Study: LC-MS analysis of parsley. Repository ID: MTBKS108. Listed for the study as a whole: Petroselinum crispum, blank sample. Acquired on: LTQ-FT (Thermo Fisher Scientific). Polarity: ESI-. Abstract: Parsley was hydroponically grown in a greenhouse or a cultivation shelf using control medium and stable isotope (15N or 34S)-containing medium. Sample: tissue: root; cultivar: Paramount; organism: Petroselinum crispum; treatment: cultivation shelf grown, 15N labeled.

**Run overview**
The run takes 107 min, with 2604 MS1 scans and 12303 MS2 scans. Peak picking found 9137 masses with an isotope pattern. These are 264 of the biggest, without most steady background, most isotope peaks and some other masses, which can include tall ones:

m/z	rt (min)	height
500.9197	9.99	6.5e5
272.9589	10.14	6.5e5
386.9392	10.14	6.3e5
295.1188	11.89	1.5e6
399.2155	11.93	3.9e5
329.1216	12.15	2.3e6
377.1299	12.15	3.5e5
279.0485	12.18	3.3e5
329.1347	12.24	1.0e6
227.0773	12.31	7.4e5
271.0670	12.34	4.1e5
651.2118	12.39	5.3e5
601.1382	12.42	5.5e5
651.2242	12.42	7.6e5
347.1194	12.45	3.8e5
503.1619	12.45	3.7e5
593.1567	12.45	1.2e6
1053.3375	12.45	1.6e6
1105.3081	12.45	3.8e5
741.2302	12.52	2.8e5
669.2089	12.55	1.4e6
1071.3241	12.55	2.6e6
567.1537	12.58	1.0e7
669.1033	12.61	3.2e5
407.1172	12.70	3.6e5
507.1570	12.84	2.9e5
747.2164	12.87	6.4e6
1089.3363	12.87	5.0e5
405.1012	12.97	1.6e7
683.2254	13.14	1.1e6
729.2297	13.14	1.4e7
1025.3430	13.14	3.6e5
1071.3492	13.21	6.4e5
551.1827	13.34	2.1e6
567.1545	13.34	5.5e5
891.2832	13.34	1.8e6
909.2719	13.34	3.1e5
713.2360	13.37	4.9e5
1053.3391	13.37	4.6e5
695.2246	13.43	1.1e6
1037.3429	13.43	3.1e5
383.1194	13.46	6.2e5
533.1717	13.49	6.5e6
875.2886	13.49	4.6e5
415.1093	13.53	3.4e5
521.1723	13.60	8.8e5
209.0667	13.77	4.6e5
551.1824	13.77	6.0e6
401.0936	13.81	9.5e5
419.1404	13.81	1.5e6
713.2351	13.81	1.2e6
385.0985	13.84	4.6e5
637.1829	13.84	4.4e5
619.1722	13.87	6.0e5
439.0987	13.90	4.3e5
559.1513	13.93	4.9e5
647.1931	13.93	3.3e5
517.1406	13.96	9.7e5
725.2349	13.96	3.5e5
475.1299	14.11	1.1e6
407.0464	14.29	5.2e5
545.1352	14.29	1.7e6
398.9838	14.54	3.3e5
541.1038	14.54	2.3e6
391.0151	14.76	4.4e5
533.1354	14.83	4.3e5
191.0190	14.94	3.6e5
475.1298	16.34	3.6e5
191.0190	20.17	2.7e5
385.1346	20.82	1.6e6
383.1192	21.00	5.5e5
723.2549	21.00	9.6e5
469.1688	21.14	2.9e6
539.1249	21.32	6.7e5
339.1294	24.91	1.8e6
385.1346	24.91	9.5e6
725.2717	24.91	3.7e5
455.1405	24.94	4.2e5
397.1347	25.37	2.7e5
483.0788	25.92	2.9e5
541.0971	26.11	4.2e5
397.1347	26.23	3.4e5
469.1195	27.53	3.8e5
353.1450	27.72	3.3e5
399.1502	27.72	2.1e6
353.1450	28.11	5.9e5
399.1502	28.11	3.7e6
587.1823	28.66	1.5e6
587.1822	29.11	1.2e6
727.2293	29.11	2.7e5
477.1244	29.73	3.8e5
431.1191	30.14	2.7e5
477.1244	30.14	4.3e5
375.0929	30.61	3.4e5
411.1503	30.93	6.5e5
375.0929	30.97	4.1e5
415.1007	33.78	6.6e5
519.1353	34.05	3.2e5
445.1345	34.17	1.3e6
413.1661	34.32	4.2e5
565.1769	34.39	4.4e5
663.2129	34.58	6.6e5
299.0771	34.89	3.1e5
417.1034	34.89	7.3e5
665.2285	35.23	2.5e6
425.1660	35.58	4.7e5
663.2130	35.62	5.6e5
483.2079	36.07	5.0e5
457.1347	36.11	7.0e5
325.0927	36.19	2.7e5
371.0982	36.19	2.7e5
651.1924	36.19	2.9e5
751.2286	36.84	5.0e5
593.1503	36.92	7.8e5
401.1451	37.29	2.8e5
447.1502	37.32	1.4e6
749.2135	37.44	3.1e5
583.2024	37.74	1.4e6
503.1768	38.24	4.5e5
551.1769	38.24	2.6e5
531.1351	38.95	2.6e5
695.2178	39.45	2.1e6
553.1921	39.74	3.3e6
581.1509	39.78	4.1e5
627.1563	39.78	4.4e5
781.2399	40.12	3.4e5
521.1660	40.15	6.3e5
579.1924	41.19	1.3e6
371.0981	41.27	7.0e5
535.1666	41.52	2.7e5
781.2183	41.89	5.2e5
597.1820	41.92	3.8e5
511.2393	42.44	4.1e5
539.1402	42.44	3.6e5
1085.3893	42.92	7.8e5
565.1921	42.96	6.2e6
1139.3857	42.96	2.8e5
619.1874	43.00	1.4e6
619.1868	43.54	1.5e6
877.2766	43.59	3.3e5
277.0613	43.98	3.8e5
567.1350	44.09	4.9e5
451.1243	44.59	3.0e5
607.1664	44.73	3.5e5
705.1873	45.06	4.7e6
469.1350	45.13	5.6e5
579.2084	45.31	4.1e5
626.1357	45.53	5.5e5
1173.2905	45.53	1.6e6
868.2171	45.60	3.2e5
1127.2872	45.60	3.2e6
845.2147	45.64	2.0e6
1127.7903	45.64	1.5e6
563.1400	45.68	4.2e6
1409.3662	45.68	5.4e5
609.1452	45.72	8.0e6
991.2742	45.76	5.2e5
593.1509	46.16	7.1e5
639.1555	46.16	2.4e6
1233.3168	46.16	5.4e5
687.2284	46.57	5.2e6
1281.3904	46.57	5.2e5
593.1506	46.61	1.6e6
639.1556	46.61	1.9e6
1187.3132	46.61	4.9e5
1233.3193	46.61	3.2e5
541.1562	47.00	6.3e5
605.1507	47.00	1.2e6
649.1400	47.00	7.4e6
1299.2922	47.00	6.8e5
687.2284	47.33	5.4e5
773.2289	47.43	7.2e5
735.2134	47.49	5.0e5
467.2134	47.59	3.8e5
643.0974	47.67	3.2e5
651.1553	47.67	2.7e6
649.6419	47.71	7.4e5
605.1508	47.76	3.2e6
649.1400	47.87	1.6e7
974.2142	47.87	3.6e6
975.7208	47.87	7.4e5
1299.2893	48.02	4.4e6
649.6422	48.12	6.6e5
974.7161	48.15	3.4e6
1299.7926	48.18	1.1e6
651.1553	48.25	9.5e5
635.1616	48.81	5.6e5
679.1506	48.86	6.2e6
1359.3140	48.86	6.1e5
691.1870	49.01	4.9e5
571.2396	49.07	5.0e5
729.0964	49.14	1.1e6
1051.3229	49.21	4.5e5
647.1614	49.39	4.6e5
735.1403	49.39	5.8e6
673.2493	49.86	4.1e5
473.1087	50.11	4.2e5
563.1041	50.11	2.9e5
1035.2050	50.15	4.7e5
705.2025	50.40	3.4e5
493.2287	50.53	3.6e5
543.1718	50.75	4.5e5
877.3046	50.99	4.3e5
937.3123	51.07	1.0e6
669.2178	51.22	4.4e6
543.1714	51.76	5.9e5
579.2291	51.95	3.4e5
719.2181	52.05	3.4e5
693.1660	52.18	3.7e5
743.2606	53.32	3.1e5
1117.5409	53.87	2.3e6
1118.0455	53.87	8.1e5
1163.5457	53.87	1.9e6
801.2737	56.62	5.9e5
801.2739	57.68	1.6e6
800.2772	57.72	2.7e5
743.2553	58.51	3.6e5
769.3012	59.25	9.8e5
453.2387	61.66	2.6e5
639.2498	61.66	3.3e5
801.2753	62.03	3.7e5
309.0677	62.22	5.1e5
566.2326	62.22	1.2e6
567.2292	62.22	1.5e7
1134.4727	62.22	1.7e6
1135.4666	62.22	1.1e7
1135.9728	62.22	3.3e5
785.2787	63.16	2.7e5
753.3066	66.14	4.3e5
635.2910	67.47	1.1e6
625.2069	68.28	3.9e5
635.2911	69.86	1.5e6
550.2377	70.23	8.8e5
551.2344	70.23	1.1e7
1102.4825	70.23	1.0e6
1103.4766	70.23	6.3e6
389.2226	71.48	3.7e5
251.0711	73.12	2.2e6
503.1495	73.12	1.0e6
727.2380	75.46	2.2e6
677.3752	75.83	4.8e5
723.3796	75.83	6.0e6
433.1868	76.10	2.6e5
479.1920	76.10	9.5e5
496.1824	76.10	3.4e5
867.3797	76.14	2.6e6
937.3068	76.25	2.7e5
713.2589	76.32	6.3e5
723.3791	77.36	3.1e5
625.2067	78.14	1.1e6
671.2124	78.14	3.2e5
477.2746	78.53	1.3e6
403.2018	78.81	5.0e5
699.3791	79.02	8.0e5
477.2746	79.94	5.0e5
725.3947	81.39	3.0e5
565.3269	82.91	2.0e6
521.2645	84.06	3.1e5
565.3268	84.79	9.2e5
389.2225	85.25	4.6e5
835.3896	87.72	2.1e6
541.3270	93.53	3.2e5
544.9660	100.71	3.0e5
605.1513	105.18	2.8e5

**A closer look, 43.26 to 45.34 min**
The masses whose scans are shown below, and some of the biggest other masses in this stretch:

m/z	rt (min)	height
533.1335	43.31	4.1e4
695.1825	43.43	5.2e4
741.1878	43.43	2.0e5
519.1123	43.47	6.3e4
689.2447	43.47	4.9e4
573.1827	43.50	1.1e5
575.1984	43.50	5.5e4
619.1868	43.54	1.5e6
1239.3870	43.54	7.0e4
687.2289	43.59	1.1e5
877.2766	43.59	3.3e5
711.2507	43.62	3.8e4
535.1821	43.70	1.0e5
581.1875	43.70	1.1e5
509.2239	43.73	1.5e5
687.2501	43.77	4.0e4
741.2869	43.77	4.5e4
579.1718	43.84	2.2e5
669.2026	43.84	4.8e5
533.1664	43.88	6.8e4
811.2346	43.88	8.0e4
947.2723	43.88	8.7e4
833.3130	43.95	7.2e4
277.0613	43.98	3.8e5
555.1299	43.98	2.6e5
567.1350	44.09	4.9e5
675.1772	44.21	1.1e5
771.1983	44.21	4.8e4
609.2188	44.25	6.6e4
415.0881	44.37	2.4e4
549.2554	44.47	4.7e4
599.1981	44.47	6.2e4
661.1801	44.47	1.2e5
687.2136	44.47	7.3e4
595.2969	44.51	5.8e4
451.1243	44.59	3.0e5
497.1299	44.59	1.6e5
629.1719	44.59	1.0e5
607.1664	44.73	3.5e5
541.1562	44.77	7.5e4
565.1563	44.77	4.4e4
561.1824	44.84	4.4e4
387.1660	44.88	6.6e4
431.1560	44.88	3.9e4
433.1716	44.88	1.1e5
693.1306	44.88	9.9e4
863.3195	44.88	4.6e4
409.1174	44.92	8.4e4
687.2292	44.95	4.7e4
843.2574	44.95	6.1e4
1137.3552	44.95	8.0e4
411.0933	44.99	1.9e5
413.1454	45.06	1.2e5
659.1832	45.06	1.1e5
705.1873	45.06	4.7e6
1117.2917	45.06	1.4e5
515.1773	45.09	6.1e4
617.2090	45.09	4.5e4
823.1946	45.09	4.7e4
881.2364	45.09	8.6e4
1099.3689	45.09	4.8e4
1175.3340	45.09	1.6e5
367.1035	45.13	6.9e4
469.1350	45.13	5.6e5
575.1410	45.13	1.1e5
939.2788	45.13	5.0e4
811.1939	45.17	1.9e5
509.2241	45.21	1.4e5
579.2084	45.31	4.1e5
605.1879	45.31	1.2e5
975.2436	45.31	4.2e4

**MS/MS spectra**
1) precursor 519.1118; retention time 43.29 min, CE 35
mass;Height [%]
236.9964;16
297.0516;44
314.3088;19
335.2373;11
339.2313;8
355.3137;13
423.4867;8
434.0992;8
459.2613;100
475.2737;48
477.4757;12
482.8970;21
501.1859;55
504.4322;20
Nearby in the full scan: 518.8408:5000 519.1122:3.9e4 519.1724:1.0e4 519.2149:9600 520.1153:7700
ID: Tentative composition C24H23O13-. Possibly formed in the source. Some main peaks are unassigned, so the spectrum may be mixed.

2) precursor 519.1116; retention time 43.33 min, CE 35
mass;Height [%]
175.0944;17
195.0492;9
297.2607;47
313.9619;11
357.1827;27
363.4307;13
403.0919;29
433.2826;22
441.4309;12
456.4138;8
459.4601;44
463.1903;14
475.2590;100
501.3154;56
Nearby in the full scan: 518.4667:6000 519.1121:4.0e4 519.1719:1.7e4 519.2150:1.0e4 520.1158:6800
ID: Tentative composition C24H23O13-. Possibly formed in the source. Some main peaks are unassigned, so the spectrum may be mixed. The spectrum may be mixed.

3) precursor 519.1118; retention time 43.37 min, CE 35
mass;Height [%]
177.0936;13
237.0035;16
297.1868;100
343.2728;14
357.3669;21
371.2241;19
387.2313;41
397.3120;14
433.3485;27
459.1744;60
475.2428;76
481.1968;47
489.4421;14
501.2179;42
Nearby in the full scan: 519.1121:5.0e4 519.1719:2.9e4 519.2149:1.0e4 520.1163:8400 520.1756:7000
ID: Tentative composition C24H23O13-. Possibly formed in the source. Some main peaks are unassigned, so the spectrum may be mixed. The spectrum may be mixed.

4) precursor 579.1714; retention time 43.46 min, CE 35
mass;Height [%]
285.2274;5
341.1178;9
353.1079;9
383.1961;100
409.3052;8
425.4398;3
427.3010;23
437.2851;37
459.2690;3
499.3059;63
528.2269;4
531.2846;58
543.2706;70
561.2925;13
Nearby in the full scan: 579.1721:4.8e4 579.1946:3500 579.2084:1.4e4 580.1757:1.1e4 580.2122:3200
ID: Tentative composition C27H31O14-. Some main peaks are unassigned, so the spectrum may be mixed.

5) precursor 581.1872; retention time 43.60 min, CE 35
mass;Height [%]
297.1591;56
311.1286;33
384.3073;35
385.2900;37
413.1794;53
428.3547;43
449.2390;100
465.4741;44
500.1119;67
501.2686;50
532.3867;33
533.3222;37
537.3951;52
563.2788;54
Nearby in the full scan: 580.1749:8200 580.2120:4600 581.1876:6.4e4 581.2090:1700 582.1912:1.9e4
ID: Tentative composition C27H33O14-. Some main peaks are unassigned, so the spectrum may be mixed.

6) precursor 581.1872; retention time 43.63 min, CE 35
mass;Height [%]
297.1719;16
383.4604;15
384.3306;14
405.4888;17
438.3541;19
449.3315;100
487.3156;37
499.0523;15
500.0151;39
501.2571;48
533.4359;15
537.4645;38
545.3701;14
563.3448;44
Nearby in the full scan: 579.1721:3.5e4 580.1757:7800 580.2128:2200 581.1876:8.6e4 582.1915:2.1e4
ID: Tentative composition C27H33O14-. Some main peaks are unassigned, so the spectrum may be mixed.

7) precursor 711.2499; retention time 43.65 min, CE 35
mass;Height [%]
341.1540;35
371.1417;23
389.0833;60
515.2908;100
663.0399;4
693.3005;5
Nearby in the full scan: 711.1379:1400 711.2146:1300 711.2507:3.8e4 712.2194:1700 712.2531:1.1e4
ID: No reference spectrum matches. Ranked ion formulas (unconfirmed): C27H44N4O16P- 0.17; C25H49N2O17P2- 0.11.

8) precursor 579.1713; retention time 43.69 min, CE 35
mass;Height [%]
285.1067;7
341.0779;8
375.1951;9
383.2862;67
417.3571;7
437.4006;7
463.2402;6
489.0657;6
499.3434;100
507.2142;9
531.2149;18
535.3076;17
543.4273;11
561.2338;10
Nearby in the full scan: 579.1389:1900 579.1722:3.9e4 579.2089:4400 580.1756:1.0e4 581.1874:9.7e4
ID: Tentative composition C27H31O14-. Some main peaks are unassigned, so the spectrum may be mixed.

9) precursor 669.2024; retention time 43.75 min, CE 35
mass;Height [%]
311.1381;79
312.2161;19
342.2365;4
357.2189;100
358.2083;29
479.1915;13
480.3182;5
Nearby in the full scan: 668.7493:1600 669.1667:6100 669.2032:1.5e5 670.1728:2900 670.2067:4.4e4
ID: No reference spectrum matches. Ranked ion formulas (unconfirmed): C24H38N4O16P- 0.11.

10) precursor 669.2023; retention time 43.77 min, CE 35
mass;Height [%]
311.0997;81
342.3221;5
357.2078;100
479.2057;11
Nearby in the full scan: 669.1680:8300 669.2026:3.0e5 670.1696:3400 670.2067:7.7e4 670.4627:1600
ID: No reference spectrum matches. Ranked ion formulas (unconfirmed): C22H41N2O19S- 0.51. If C22H41N2O19S-: peaks explained: 479.2057 C20H35N2O9S-, 311.0997 C11H19O10-.

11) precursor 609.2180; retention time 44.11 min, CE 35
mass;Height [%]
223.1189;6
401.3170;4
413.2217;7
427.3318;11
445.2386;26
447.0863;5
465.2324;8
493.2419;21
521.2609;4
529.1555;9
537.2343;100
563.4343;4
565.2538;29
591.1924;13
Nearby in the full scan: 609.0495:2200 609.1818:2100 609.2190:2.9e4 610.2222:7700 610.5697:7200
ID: Tentative composition C29H37O14-. Confidence 0.60.
Fragment ions: 537.2343 = C27H37O11-; 529.1555 = C23H29O14-; 223.1189 = C9H19O6-

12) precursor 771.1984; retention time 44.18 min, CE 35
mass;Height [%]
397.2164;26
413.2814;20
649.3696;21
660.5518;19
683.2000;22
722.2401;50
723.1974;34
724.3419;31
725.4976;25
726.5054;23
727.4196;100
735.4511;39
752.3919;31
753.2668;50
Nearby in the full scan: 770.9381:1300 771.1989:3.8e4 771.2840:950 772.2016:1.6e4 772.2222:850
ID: Tentative composition C33H39O21-. Some main peaks are unassigned, so the spectrum may be mixed.

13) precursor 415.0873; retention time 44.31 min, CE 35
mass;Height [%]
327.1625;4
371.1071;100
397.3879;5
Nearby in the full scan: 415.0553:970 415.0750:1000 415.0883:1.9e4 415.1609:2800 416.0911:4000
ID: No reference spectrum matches. Ranked ion formulas (unconfirmed): C11H20N4O11P- 0.19.

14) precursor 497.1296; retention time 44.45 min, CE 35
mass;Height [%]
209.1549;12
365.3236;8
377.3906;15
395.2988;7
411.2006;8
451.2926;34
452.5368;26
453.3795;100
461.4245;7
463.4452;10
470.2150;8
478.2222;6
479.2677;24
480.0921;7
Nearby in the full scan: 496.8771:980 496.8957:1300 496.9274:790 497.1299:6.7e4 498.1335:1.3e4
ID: Tentative composition C22H25O13-. Some main peaks are unassigned, so the spectrum may be mixed.

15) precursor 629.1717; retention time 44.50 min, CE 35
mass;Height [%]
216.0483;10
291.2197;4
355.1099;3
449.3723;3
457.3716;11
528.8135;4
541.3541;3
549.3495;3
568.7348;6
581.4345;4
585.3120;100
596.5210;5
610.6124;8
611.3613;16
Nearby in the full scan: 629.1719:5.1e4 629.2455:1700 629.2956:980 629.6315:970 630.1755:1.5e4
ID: Tentative composition C27H33O17-. Some main peaks are unassigned, so the spectrum may be mixed.

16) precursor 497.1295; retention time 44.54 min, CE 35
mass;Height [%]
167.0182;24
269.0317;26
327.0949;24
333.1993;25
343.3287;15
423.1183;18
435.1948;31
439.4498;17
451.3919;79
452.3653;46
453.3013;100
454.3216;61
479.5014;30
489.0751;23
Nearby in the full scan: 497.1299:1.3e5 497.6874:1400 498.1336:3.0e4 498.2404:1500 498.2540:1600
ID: Tentative composition C22H25O13-. Some main peaks are unassigned, so the spectrum may be mixed.

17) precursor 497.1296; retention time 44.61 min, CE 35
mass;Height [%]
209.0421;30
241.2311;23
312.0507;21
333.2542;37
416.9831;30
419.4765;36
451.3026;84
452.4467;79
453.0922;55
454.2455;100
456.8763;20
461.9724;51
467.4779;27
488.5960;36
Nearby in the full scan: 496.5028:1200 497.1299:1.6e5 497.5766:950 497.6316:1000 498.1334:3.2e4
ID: Tentative composition C22H25O13-. Some main peaks are unassigned, so the spectrum may be mixed.

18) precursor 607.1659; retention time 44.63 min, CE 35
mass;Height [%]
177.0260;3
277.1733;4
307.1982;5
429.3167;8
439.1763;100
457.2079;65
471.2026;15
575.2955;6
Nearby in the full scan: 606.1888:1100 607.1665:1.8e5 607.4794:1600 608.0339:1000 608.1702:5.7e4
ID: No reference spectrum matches. Ranked ion formulas (unconfirmed): C22H32N4O14P- 0.09.

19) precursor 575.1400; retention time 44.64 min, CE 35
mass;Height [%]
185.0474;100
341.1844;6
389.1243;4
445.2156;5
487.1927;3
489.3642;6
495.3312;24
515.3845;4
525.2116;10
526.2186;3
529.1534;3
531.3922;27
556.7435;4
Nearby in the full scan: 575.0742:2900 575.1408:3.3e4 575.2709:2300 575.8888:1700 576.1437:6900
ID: Tentative composition C27H27O14-. A better scan would help confirm this. Some main peaks are unassigned, so the spectrum may be mixed.

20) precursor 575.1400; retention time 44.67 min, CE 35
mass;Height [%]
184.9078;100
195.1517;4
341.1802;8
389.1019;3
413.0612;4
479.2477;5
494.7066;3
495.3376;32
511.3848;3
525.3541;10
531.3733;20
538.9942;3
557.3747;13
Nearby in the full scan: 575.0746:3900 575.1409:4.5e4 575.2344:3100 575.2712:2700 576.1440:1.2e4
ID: Tentative composition C27H27O14-. Some main peaks are unassigned, so the spectrum may be mixed.

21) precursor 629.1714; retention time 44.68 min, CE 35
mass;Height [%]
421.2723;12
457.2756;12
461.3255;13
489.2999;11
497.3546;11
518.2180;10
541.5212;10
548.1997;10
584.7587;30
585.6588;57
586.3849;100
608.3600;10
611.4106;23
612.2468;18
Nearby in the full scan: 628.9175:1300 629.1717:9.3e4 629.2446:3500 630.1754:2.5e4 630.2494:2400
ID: Tentative composition C27H33O17-. Some main peaks are unassigned, so the spectrum may be mixed.

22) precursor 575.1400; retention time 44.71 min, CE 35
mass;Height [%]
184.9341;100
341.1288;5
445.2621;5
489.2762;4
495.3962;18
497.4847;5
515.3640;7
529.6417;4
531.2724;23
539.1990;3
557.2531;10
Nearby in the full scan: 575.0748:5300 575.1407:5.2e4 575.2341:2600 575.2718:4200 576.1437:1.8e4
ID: Tentative composition C27H27O14-. Some main peaks are unassigned, so the spectrum may be mixed.

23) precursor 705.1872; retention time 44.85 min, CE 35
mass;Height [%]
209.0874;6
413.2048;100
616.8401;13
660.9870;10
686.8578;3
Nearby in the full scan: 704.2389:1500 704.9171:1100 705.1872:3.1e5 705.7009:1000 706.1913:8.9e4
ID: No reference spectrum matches. Ranked ion formulas (unconfirmed): C33H39O13P2- 0.52. Top candidate: [M-H]- of C33H40O13P2.

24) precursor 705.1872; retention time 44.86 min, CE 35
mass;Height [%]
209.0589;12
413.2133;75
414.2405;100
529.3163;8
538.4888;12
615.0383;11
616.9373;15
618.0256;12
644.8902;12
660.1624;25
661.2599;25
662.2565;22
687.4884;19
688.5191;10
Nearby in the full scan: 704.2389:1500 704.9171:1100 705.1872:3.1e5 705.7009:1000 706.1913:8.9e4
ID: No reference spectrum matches. Formula: undetermined.

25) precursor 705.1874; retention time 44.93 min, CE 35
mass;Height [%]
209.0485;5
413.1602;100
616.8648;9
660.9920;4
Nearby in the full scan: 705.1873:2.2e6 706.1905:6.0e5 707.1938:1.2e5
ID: Ion C28H32F3N4O14-; neutral C28H33F3N4O14, RDBE 13; structure open.

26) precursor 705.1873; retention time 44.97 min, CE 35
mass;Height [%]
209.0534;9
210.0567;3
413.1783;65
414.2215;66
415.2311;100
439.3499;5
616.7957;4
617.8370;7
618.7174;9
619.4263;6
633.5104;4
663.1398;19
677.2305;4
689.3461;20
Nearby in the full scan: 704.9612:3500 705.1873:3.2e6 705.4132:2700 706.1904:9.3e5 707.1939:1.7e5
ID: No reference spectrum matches. Ranked ion formulas (unconfirmed): C28H32F3N4O14- 0.95. Top candidate: [M-H]- of C28H33F3N4O14. Neutral losses: C3H6 to 663.1398.

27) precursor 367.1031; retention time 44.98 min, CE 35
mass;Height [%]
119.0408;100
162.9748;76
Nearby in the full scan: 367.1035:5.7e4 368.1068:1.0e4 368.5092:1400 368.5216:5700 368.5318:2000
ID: Tentative composition C17H19O9-. A better scan would help confirm this. Some main peaks are unassigned, so the spectrum may be mixed.

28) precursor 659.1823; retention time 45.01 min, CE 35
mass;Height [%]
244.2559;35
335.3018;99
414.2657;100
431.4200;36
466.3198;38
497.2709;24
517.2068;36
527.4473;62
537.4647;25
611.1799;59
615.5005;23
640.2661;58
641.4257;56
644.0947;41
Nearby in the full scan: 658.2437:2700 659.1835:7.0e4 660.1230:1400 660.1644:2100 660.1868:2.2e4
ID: Tentative composition C28H35O18-. Some main peaks are unassigned, so the spectrum may be mixed.

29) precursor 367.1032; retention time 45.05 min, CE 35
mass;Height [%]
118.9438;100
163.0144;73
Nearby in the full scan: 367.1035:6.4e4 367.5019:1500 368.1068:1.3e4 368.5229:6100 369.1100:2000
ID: Tentative composition C17H19O9-. A better scan would help confirm this. Some main peaks are unassigned, so the spectrum may be mixed.

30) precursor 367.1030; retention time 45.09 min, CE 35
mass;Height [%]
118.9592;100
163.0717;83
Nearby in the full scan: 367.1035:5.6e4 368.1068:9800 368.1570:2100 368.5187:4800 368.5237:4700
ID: Tentative composition C17H19O9-. Some main peaks are unassigned, so the spectrum may be mixed.

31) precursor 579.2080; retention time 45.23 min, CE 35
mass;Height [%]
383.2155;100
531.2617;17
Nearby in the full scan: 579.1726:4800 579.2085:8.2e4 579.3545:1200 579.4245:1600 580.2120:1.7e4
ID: Tentative composition C28H35O13-. A better scan would help confirm this. Some main peaks are unassigned, so the spectrum may be mixed.

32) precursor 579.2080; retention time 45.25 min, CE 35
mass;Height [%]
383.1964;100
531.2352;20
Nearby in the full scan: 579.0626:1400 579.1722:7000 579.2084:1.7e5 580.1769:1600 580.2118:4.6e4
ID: Tentative composition C28H35O13-. A better scan would help confirm this. Some main peaks are unassigned, so the spectrum may be mixed.

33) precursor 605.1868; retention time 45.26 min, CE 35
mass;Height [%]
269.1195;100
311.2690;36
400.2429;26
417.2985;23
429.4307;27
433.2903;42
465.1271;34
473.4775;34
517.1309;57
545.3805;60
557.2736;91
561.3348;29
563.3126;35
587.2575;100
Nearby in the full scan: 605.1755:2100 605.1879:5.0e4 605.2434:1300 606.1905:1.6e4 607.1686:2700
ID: Tentative composition C29H33O14-. Some main peaks are unassigned, so the spectrum may be mixed.

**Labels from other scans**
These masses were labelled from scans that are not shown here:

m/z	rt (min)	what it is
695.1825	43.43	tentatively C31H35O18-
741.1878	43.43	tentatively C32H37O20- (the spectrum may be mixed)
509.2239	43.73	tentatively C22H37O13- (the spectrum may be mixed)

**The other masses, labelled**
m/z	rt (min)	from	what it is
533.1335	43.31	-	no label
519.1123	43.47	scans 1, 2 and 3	tentatively C24H23O13- (the spectrum may be mixed)
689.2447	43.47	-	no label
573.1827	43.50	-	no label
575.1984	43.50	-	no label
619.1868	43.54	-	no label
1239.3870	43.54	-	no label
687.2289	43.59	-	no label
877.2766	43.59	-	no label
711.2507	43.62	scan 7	no label
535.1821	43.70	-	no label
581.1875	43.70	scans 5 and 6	tentatively C27H33O14- (the spectrum may be mixed)
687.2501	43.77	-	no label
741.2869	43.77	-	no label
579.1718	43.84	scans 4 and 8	tentatively C27H31O14- (the spectrum may be mixed)
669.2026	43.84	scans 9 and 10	no label
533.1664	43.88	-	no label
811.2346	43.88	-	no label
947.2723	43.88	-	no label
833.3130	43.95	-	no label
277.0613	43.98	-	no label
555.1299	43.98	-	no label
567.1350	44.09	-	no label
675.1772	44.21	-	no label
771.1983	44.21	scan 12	tentatively C33H39O21- (the spectrum may be mixed)
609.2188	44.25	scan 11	tentatively C29H37O14-
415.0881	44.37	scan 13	no label
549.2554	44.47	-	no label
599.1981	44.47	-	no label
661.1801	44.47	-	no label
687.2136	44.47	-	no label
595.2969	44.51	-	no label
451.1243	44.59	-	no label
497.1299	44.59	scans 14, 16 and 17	tentatively C22H25O13- (the spectrum may be mixed)
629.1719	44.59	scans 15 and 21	tentatively C27H33O17- (the spectrum may be mixed)
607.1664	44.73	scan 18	no label
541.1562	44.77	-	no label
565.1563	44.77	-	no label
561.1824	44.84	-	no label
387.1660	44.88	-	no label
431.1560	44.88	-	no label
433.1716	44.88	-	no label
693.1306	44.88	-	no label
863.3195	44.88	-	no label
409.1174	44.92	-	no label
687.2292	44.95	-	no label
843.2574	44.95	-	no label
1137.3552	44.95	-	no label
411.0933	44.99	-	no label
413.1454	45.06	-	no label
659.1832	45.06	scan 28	tentatively C28H35O18- (the spectrum may be mixed)
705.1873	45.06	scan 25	C28H32F3N4O14-
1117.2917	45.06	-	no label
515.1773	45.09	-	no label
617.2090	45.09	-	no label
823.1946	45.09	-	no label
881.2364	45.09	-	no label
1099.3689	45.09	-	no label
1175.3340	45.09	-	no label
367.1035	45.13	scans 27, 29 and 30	tentatively C17H19O9- (the spectrum may be mixed)
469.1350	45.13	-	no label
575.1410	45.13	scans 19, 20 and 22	tentatively C27H27O14- (the spectrum may be mixed)
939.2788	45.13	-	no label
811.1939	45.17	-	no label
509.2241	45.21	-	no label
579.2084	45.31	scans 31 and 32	tentatively C28H35O13- (the spectrum may be mixed)
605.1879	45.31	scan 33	tentatively C29H33O14- (the spectrum may be mixed)
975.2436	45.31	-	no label